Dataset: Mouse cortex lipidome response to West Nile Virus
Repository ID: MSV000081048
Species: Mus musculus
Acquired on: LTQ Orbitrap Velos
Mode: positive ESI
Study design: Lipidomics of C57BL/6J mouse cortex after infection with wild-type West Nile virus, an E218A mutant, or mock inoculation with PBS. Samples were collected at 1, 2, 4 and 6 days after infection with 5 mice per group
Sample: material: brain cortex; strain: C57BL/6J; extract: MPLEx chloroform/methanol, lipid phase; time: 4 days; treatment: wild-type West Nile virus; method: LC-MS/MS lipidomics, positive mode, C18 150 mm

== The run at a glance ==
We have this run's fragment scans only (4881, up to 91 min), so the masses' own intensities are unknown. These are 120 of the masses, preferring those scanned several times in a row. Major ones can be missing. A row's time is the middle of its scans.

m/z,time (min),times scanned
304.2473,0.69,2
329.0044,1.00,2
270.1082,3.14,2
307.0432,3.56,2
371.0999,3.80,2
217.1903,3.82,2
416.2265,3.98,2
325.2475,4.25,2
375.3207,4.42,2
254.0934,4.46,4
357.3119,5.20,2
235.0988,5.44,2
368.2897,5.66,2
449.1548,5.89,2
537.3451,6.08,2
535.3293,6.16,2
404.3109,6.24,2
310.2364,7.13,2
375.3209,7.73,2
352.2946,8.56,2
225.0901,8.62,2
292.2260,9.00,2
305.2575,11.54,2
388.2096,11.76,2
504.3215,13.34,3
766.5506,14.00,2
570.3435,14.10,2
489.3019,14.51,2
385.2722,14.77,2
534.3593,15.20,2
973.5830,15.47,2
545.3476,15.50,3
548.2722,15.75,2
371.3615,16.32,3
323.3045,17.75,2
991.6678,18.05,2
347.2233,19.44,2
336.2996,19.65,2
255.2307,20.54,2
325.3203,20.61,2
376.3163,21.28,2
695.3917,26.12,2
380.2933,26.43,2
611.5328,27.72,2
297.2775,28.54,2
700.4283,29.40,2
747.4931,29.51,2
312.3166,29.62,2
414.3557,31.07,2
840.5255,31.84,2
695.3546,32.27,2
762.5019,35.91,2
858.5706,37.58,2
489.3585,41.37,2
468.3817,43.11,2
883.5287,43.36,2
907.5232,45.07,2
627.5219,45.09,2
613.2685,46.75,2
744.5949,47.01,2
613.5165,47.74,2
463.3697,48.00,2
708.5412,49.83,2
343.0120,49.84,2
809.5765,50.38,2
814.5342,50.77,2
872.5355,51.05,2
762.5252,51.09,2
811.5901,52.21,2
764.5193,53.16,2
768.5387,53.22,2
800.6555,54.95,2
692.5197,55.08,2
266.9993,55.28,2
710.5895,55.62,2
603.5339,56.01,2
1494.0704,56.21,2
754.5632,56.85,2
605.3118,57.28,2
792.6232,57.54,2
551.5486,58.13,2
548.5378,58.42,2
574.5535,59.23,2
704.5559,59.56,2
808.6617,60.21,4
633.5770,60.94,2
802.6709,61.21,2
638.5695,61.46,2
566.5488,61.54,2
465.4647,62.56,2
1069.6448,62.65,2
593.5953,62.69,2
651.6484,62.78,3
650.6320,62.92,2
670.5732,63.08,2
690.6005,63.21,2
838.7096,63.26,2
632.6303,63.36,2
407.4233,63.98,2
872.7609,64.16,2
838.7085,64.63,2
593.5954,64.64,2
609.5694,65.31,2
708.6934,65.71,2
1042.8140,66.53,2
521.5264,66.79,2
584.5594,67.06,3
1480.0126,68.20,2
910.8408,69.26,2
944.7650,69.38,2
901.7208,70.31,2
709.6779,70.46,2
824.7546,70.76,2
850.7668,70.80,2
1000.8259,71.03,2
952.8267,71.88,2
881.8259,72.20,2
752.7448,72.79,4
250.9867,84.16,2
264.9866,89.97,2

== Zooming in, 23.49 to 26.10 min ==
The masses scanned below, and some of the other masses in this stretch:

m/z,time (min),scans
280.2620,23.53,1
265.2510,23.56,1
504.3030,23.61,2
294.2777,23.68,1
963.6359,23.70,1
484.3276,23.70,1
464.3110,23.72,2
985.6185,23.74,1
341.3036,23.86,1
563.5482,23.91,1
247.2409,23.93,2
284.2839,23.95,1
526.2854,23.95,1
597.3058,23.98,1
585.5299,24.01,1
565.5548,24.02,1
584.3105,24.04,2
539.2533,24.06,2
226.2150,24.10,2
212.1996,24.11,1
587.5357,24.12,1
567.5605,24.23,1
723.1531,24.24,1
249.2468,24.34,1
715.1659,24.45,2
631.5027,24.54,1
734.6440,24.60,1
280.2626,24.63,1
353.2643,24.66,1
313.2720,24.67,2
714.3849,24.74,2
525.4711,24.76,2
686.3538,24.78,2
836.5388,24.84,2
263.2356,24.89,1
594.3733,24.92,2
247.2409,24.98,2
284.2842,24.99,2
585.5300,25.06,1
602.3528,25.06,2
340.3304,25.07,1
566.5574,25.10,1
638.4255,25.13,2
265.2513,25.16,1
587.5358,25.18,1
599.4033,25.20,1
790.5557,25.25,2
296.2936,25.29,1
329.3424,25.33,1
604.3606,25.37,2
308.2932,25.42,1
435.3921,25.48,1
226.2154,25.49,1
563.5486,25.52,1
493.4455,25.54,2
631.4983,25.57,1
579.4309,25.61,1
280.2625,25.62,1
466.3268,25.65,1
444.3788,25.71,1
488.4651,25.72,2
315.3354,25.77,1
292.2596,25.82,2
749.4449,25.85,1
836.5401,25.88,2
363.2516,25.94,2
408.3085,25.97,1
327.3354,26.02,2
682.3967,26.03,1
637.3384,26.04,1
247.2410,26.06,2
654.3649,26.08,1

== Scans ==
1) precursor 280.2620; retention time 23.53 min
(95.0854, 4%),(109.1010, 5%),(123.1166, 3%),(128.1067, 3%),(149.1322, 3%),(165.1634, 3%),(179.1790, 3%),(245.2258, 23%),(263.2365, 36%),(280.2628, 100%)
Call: Composition C18H34NO+; not identified further. Confidence 1.00. Likely class: Fatty Acyls.
Fragment ions:
  95.0854 = C7H11+
  109.1010 = C8H13+
  123.1166 = C9H15+
  128.1067 = C7H14NO+
  149.1322 = C11H17+
  165.1634 = C12H21+
  179.1790 = C13H23+
  245.2258 = C18H29+ (H2O + NH3 lost)
  263.2365 = C18H31O+ (NH3 lost)
  280.2628 = C18H34NO+ (precursor)

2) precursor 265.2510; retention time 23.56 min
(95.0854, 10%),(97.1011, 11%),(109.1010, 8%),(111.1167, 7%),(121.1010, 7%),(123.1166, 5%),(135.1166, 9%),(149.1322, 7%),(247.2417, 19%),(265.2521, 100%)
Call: Composition C18H33O+; not identified further. Confidence 1.00. Likely class: Fatty Acyls.
Fragment ions:
  95.0854 = C7H11+
  97.1011 = C7H13+
  109.1010 = C8H13+
  111.1167 = C8H15+
  121.1010 = C9H13+
  123.1166 = C9H15+
  135.1166 = C10H15+
  149.1322 = C11H17+
  247.2417 = C18H31+ (H2O lost)
  265.2521 = C18H33O+ (precursor)

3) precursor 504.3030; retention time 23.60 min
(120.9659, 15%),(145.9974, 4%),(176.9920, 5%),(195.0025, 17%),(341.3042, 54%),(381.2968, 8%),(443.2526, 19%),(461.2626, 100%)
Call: Lipid LPE 18:0 (C23H48NO7P, [M+Na]+), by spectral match. (lysophosphatidylethanolamine).
Fragment ions:
  145.9974 = C2H6NNaO3P+
  176.9920 = C3H7NaO5P+
  195.0025 = C3H9NaO6P+
  341.3042 = C21H41O3+
  381.2968 = C21H42NaO4+
  443.2526 = C21H41NaO6P+ (C2H7NO lost)
  461.2626 = C21H43NaO7P+ (C2H5N lost)

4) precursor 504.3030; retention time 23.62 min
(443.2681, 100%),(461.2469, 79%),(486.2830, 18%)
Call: Composition C23H48NNaO7P+; not identified further. A better scan would help confirm this. Much of the strong signal is not assigned to this ion.

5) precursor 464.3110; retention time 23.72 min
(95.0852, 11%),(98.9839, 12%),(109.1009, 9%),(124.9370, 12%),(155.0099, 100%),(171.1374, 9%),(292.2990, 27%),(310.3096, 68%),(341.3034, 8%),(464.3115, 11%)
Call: Likely formula C23H46NO6P ([M+H]+, ion C23H47NO6P+). Confidence 0.78. Likely class: Glycerophospholipids.
Fragment ions:
  95.0852 = C7H11+
  98.9839 = H4O4P+
  109.1009 = C8H13+
  155.0099 = C3H8O5P+
  171.1374 = C10H19O2+
  292.2990 = C20H38N+
  310.3096 = C20H40NO+
  341.3034 = C21H41O3+
  464.3115 = C23H47NO6P+ (precursor)

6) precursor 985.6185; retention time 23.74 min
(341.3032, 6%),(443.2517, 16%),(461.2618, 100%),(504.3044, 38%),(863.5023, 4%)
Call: Composition C46H96N2NaO14P2+; not identified further. Confidence 0.97. Likely class: Glycerophospholipids.
Fragment ions:
  341.3032 = C21H41O3+
  504.3044 = C23H48NNaO7P+

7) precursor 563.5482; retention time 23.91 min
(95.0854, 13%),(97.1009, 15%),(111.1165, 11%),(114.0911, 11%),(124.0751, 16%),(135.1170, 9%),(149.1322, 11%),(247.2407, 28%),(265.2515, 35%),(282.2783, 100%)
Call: Composition C36H71N2O2+; not identified further. Confidence 1.00. Likely class: Fatty Acyls.
Fragment ions:
  95.0854 = C7H11+
  97.1009 = C7H13+
  111.1165 = C8H15+
  114.0911 = C6H12NO+
  124.0751 = C7H10NO+
  135.1170 = C10H15+
  149.1322 = C11H17+
  247.2407 = C18H31+
  265.2515 = C18H33O+
  282.2783 = C18H36NO+

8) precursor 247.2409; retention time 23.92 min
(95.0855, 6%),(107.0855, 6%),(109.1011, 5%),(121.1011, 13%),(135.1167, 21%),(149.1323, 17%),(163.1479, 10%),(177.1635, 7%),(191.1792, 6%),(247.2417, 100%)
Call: Composition C18H31+; not identified further. Confidence 1.00.
Fragment ions:
  95.0855 = C7H11+
  107.0855 = C8H11+
  109.1011 = C8H13+
  121.1011 = C9H13+
  135.1167 = C10H15+
  149.1323 = C11H17+ (C7H14 lost)
  163.1479 = C12H19+ (C6H12 lost)
  177.1635 = C13H21+ (C5H10 lost)
  191.1792 = C14H23+ (C4H8 lost)
  247.2417 = C18H31+ (precursor)

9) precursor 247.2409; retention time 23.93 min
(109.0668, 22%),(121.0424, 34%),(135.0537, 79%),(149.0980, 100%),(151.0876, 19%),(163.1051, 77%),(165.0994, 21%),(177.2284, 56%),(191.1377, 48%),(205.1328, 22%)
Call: Composition C18H31+; not identified further. A better scan would help confirm this. Much of the strong signal is not assigned to this ion.

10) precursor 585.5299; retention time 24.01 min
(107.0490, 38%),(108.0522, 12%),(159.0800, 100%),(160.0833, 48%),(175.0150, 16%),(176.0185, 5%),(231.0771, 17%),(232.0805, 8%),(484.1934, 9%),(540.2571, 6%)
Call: Composition C36H70N2NaO2+; not identified further. This ion alone may not settle the call. Confidence 0.90.
Fragment ions:
  107.0490 = C7H7O+
  159.0800 = C11H11O+

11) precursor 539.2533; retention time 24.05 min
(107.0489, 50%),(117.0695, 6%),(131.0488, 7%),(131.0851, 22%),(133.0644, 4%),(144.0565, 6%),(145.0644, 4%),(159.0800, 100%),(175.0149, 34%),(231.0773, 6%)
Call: Ranked ion formulas (unconfirmed): C31H40O6P+, score 0.46. By mass alone: 131.0851 C10H11+, 117.0695 C9H9+, 107.0489 C7H7O+.

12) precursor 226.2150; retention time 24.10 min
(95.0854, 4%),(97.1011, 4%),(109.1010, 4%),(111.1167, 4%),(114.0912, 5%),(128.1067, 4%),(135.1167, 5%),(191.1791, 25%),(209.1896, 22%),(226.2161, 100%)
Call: Composition C14H28NO+; not identified further. Confidence 0.92. Likely class: Fatty Acyls.
Fragment ions:
  95.0854 = C7H11+
  97.1011 = C7H13+
  109.1010 = C8H13+
  111.1167 = C8H15+
  114.0912 = C6H12NO+
  128.1067 = C7H14NO+ (C7H14 lost)
  191.1791 = C14H23+ (H2O + NH3 lost)
  209.1896 = C14H25O+ (NH3 lost)
  226.2161 = C14H28NO+ (precursor)

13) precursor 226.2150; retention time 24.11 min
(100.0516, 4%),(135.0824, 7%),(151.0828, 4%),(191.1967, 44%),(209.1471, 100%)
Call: Composition C14H28NO+; not identified further. A better scan would help confirm this. Much of the strong signal is not assigned to this ion.

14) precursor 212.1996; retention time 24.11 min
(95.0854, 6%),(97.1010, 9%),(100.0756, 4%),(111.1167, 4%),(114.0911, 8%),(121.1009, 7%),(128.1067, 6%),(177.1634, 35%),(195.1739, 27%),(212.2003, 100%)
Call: Level 3: related to the [M+H]+ ion of delta-Tridecalactone, CCCCCCCCC1CCCC(=O)O1, with +HN -O (-0.9840 Da). So [M+H]+ of C13H25NO. Probably O replaced by NH (such as acid to amide); the site is not known. Treat the relationship as a lead only.
Fragment ions:
  95.0854 = C7H11+
  97.1010 = C7H13+
  100.0756 = C5H10NO+
  111.1167 = C8H15+
  114.0911 = C6H12NO+ (C7H14 lost)
  128.1067 = C7H14NO+ (C6H12 lost)
  177.1634 = C13H21+ (H2O + NH3 lost)
  195.1739 = C13H23O+ (NH3 lost)
  212.2003 = C13H26NO+ (precursor)

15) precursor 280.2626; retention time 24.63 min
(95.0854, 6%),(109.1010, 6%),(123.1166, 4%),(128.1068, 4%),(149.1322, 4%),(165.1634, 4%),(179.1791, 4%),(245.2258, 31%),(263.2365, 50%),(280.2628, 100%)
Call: Composition C18H34NO+; not identified further. Confidence 1.00. Likely class: Fatty Acyls.
Fragment ions:
  95.0854 = C7H11+
  109.1010 = C8H13+
  123.1166 = C9H15+
  128.1068 = C7H14NO+
  149.1322 = C11H17+
  165.1634 = C12H21+
  179.1791 = C13H23+
  245.2258 = C18H29+ (H2O + NH3 lost)
  263.2365 = C18H31O+ (NH3 lost)
  280.2628 = C18H34NO+ (precursor)

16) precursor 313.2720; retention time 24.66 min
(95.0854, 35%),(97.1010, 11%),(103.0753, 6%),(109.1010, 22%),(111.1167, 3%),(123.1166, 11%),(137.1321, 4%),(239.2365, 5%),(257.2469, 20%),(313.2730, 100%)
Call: Composition C19H37O3+; not identified further. Confidence 1.00. Likely class: Glycerolipids.
Fragment ions:
  95.0854 = C7H11+
  97.1010 = C7H13+
  103.0753 = C5H11O2+
  109.1010 = C8H13+
  111.1167 = C8H15+
  123.1166 = C9H15+
  137.1321 = C10H17+
  239.2365 = C16H31O+ (C3H6O2 lost)
  257.2469 = C16H33O2+ (C3H4O lost)
  313.2730 = C19H37O3+ (precursor)

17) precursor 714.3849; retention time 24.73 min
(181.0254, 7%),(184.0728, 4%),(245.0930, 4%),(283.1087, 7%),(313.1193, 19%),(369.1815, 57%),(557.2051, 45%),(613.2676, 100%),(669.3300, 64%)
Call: Ranked ion formulas (unconfirmed): C30H61NNaO16+, score 0.16. Mass differences fit C2H7N to 669.3300.

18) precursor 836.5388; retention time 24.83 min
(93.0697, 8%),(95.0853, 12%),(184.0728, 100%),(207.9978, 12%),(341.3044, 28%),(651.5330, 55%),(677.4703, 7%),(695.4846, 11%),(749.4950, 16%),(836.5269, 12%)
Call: Fragments are those of a phosphatidylserine. Mass fits PS 40:6, C46H78NO10P, as [M+H]+. Only the total of carbons and double bonds is known.
Fragment ions:
  93.0697 = C7H9+
  95.0853 = C7H11+
  341.3044 = C21H41O3+
  677.4703 = C43H66O4P+

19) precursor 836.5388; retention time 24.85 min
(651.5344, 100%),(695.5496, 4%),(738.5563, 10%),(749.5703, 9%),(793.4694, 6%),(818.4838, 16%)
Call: Lipid: PS 40:6 (C46H78NO10P, [M+H]+). Sum composition; the individual chains are not resolved.
Fragment ions:
  651.5344 = C43H71O4+
  738.5563 = C43H79O7P+•

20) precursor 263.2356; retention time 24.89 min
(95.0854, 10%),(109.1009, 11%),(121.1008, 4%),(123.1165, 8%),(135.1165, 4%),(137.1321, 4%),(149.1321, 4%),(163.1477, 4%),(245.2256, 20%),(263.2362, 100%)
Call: Composition C18H31O+; not identified further. Confidence 1.00. Likely class: Fatty Acyls.
Fragment ions:
  95.0854 = C7H11+
  109.1009 = C8H13+
  121.1008 = C9H13+
  123.1165 = C9H15+
  135.1165 = C10H15+
  137.1321 = C10H17+
  149.1321 = C11H17+
  163.1477 = C12H19+
  245.2256 = C18H29+ (H2O lost)
  263.2362 = C18H31O+ (precursor)

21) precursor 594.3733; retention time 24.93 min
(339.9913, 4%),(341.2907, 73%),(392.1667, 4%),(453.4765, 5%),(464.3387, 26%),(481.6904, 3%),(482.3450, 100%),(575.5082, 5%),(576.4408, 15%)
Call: Ranked ion formulas (unconfirmed): C29H57NO9P+, score 0.32.

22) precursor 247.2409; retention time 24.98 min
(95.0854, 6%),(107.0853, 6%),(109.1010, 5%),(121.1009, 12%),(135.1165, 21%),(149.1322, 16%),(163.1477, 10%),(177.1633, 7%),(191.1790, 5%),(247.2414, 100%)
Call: Composition C18H31+; not identified further. Confidence 1.00.
Fragment ions:
  95.0854 = C7H11+
  107.0853 = C8H11+
  109.1010 = C8H13+
  121.1009 = C9H13+
  135.1165 = C10H15+
  149.1322 = C11H17+ (C7H14 lost)
  163.1477 = C12H19+ (C6H12 lost)
  177.1633 = C13H21+ (C5H10 lost)
  191.1790 = C14H23+ (C4H8 lost)
  247.2414 = C18H31+ (precursor)

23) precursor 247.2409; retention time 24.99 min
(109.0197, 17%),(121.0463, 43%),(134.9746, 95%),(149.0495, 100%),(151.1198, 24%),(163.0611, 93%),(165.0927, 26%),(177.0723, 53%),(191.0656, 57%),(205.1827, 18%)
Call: Composition C18H31+; not identified further. A better scan would help confirm this. Much of the strong signal is not assigned to this ion.

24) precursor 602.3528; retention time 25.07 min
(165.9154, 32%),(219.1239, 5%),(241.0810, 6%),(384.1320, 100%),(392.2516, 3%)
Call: Likely Cn1c(=O)n(Cc2cc(C(C)(C)C)c(O)c(C(C)(C)C)c2)c(=O)n(Cc2cc(C(C)(C)C)c(O)c(C(C)(C)C)c2)c1=O (C34H49N3O5, [M+Na]+). Confidence 0.73. Likely class: Benzene and substituted derivatives. A better scan would help confirm this.
Fragment ions:
  241.0810 = C10H13N2O5+
Structure candidates for C34H49N3O5 [M+Na]+, most likely first:
  Cn1c(=O)n(Cc2cc(C(C)(C)C)c(O)c(C(C)(C)C)c2)c(=O)n(Cc2cc(C(C)(C)C)c(O)c(C(C)(C)C)c2)c1=O 0.73
  other 0.27

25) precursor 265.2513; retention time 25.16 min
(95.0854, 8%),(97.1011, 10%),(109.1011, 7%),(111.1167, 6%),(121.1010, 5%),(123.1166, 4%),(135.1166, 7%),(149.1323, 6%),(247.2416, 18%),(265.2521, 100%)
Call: Composition C18H33O+; not identified further. Confidence 1.00. Likely class: Fatty Acyls.
Fragment ions:
  95.0854 = C7H11+
  97.1011 = C7H13+
  109.1011 = C8H13+
  111.1167 = C8H15+
  121.1010 = C9H13+
  123.1166 = C9H15+
  135.1166 = C10H15+
  149.1323 = C11H17+
  247.2416 = C18H31+ (H2O lost)
  265.2521 = C18H33O+ (precursor)

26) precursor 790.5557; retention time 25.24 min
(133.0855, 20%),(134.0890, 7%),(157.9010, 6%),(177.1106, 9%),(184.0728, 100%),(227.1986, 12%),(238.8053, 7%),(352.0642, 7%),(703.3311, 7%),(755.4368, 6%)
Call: Composition C42H81NO10P+; not identified further. Confidence 0.93. Likely class: Glycerophospholipids.
Fragment ions:
  184.0728 = C5H15NO4P+

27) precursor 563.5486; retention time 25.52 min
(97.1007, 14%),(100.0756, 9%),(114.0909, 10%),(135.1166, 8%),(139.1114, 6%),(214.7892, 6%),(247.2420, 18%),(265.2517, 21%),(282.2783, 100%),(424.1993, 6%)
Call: Composition C36H71N2O2+; not identified further. Confidence 1.00. Likely class: Fatty Acyls.
Fragment ions:
  97.1007 = C7H13+
  100.0756 = C5H10NO+
  114.0909 = C6H12NO+
  135.1166 = C10H15+
  139.1114 = C9H15O+
  247.2420 = C18H31+
  265.2517 = C18H33O+
  282.2783 = C18H36NO+

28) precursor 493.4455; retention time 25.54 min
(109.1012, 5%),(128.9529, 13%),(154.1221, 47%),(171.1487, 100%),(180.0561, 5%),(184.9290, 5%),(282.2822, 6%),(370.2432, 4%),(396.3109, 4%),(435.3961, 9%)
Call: Ranked ion formulas (unconfirmed): C29H57N4O2+, score 0.11. By mass alone: 154.1221 C9H16NO+, 109.1012 C8H13+.

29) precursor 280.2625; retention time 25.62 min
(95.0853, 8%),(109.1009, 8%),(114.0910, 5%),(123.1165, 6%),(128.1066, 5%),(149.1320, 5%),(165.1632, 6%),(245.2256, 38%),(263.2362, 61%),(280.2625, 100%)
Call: Composition C18H34NO+; not identified further. Confidence 1.00. Likely class: Fatty Acyls.
Fragment ions:
  95.0853 = C7H11+
  109.1009 = C8H13+
  114.0910 = C6H12NO+
  123.1165 = C9H15+
  128.1066 = C7H14NO+
  149.1320 = C11H17+
  165.1632 = C12H21+
  245.2256 = C18H29+ (H2O + NH3 lost)
  263.2362 = C18H31O+ (NH3 lost)
  280.2625 = C18H34NO+ (precursor)

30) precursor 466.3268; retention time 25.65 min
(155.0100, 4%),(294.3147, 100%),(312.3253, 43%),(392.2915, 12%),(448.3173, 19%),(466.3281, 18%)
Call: Likely formula C23H48NO6P ([M+H]+, ion C23H49NO6P+). Confidence 0.98. Likely class: Glycerophospholipids.
Fragment ions:
  294.3147 = C20H40N+
  312.3253 = C20H42NO+
  392.2915 = C20H43NO4P+ (C3H6O2 lost)
  448.3173 = C23H47NO5P+ (H2O lost)
  466.3281 = C23H49NO6P+ (precursor)

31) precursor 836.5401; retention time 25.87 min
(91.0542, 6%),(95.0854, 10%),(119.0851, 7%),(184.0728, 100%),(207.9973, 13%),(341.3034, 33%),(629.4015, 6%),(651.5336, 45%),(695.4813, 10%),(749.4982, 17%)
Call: Fragments are those of a phosphatidylserine. Mass fits PS 40:6, C46H78NO10P, as [M+H]+. Only the total of carbons and double bonds is known.
Fragment ions:
  91.0542 = C7H7+
  95.0854 = C7H11+
  119.0851 = C9H11+
  341.3034 = C21H41O3+

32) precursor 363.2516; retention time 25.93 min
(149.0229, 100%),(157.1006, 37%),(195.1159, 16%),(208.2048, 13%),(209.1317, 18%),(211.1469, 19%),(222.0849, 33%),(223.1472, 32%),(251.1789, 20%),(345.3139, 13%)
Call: Likely formula C22H34O4 ([M+H]+, ion C22H35O4+). Confidence 0.89. Likely class: Benzene and substituted derivatives. A better scan would help confirm this.
Fragment ions:
  149.0229 = C8H5O3+
  157.1006 = C12H13+
  195.1159 = C15H15+
  251.1789 = C19H23+

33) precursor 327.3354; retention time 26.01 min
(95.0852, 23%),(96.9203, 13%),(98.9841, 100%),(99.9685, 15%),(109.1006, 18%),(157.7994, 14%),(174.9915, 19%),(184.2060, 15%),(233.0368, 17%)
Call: By mass alone: 109.1006 C8H13+, 95.0852 C7H11+.

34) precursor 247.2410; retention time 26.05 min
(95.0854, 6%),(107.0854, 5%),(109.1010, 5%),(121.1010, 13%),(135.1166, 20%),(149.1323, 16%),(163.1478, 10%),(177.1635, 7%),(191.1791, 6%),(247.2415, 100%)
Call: Composition C18H31+; not identified further. Confidence 1.00.
Fragment ions:
  95.0854 = C7H11+
  107.0854 = C8H11+
  109.1010 = C8H13+
  121.1010 = C9H13+
  135.1166 = C10H15+
  149.1323 = C11H17+ (C7H14 lost)
  163.1478 = C12H19+ (C6H12 lost)
  177.1635 = C13H21+ (C5H10 lost)
  191.1791 = C14H23+ (C4H8 lost)
  247.2415 = C18H31+ (precursor)

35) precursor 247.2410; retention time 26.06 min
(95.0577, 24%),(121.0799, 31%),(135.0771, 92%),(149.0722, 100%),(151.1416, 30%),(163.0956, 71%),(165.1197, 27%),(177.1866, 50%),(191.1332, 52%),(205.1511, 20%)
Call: Composition C18H31+; not identified further. A better scan would help confirm this. Much of the strong signal is not assigned to this ion.

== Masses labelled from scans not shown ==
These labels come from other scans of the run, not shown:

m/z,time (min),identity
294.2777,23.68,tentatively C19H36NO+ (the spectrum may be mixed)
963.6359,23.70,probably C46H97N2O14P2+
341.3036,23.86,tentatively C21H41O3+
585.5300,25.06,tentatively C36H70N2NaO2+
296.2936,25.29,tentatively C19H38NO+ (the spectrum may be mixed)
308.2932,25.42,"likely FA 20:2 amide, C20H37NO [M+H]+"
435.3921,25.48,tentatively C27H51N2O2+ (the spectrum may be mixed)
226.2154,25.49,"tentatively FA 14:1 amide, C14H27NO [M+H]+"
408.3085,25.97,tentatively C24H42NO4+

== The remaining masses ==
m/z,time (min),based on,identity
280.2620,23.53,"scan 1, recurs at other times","C18H34NO+ (perhaps background, or a peak's tail)"
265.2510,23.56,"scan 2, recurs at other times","C18H33O+ (perhaps background, or a peak's tail)"
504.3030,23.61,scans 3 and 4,"putatively LPE 18:0, C23H48NO7P [M+Na]+"
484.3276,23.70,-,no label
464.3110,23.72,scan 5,probably C23H46NO6P [M+H]+
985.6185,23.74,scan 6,C46H96N2NaO14P2+
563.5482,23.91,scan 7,C36H71N2O2+
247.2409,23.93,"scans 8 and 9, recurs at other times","C18H31+ (perhaps background, or a peak's tail)"
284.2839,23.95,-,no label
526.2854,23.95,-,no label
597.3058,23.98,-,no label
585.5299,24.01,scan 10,probably C36H70N2NaO2+
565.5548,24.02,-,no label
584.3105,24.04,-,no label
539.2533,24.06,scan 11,no label
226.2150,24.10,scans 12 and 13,C14H28NO+
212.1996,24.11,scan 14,probably C13H25NO [M+H]+
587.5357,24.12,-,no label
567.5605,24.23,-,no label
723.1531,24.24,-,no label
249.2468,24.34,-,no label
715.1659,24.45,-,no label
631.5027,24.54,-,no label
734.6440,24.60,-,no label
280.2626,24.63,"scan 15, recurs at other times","C18H34NO+ (perhaps background, or a peak's tail)"
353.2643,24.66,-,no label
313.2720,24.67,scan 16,C19H37O3+
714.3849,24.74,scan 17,no label
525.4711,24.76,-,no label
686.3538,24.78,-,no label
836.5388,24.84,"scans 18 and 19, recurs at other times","PS 40:6, C46H78NO10P [M+H]+ (perhaps background, or a peak's tail)"
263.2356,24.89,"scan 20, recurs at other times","C18H31O+ (perhaps background, or a peak's tail)"
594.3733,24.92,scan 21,no label
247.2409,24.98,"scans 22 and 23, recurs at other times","C18H31+ (perhaps background, or a peak's tail)"
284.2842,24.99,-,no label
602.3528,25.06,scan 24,"likely Cn1c(=O)n(Cc2cc(C(C)(C)C)c(O)c(C(C)(C)C)c2)c(=O)n(Cc2cc(C(C)(C)C)c(O)c(C(C)(C)C)c2)c1=O, C34H49N3O5 [M+Na]+, usually a lab contaminant"
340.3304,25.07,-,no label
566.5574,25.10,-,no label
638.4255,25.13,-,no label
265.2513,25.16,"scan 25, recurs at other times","C18H33O+ (perhaps background, or a peak's tail)"
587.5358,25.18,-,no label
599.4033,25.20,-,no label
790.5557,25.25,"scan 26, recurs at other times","C42H81NO10P+ (perhaps background, or a peak's tail)"
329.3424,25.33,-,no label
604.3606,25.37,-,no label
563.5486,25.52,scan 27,C36H71N2O2+
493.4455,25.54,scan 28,no label
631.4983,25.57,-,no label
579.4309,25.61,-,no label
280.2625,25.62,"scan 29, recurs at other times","C18H34NO+ (perhaps background, or a peak's tail)"
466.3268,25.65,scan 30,probably C23H48NO6P [M+H]+
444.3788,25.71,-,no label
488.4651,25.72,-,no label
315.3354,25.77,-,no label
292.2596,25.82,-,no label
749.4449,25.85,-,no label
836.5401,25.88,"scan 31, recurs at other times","PS 40:6, C46H78NO10P [M+H]+ (perhaps background, or a peak's tail)"
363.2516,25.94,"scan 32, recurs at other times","probably C22H34O4 [M+H]+ (perhaps background, or a peak's tail)"
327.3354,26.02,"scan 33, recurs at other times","no label (perhaps background, or a peak's tail)"
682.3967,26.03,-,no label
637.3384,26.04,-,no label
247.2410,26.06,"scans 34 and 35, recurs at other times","C18H31+ (perhaps background, or a peak's tail)"
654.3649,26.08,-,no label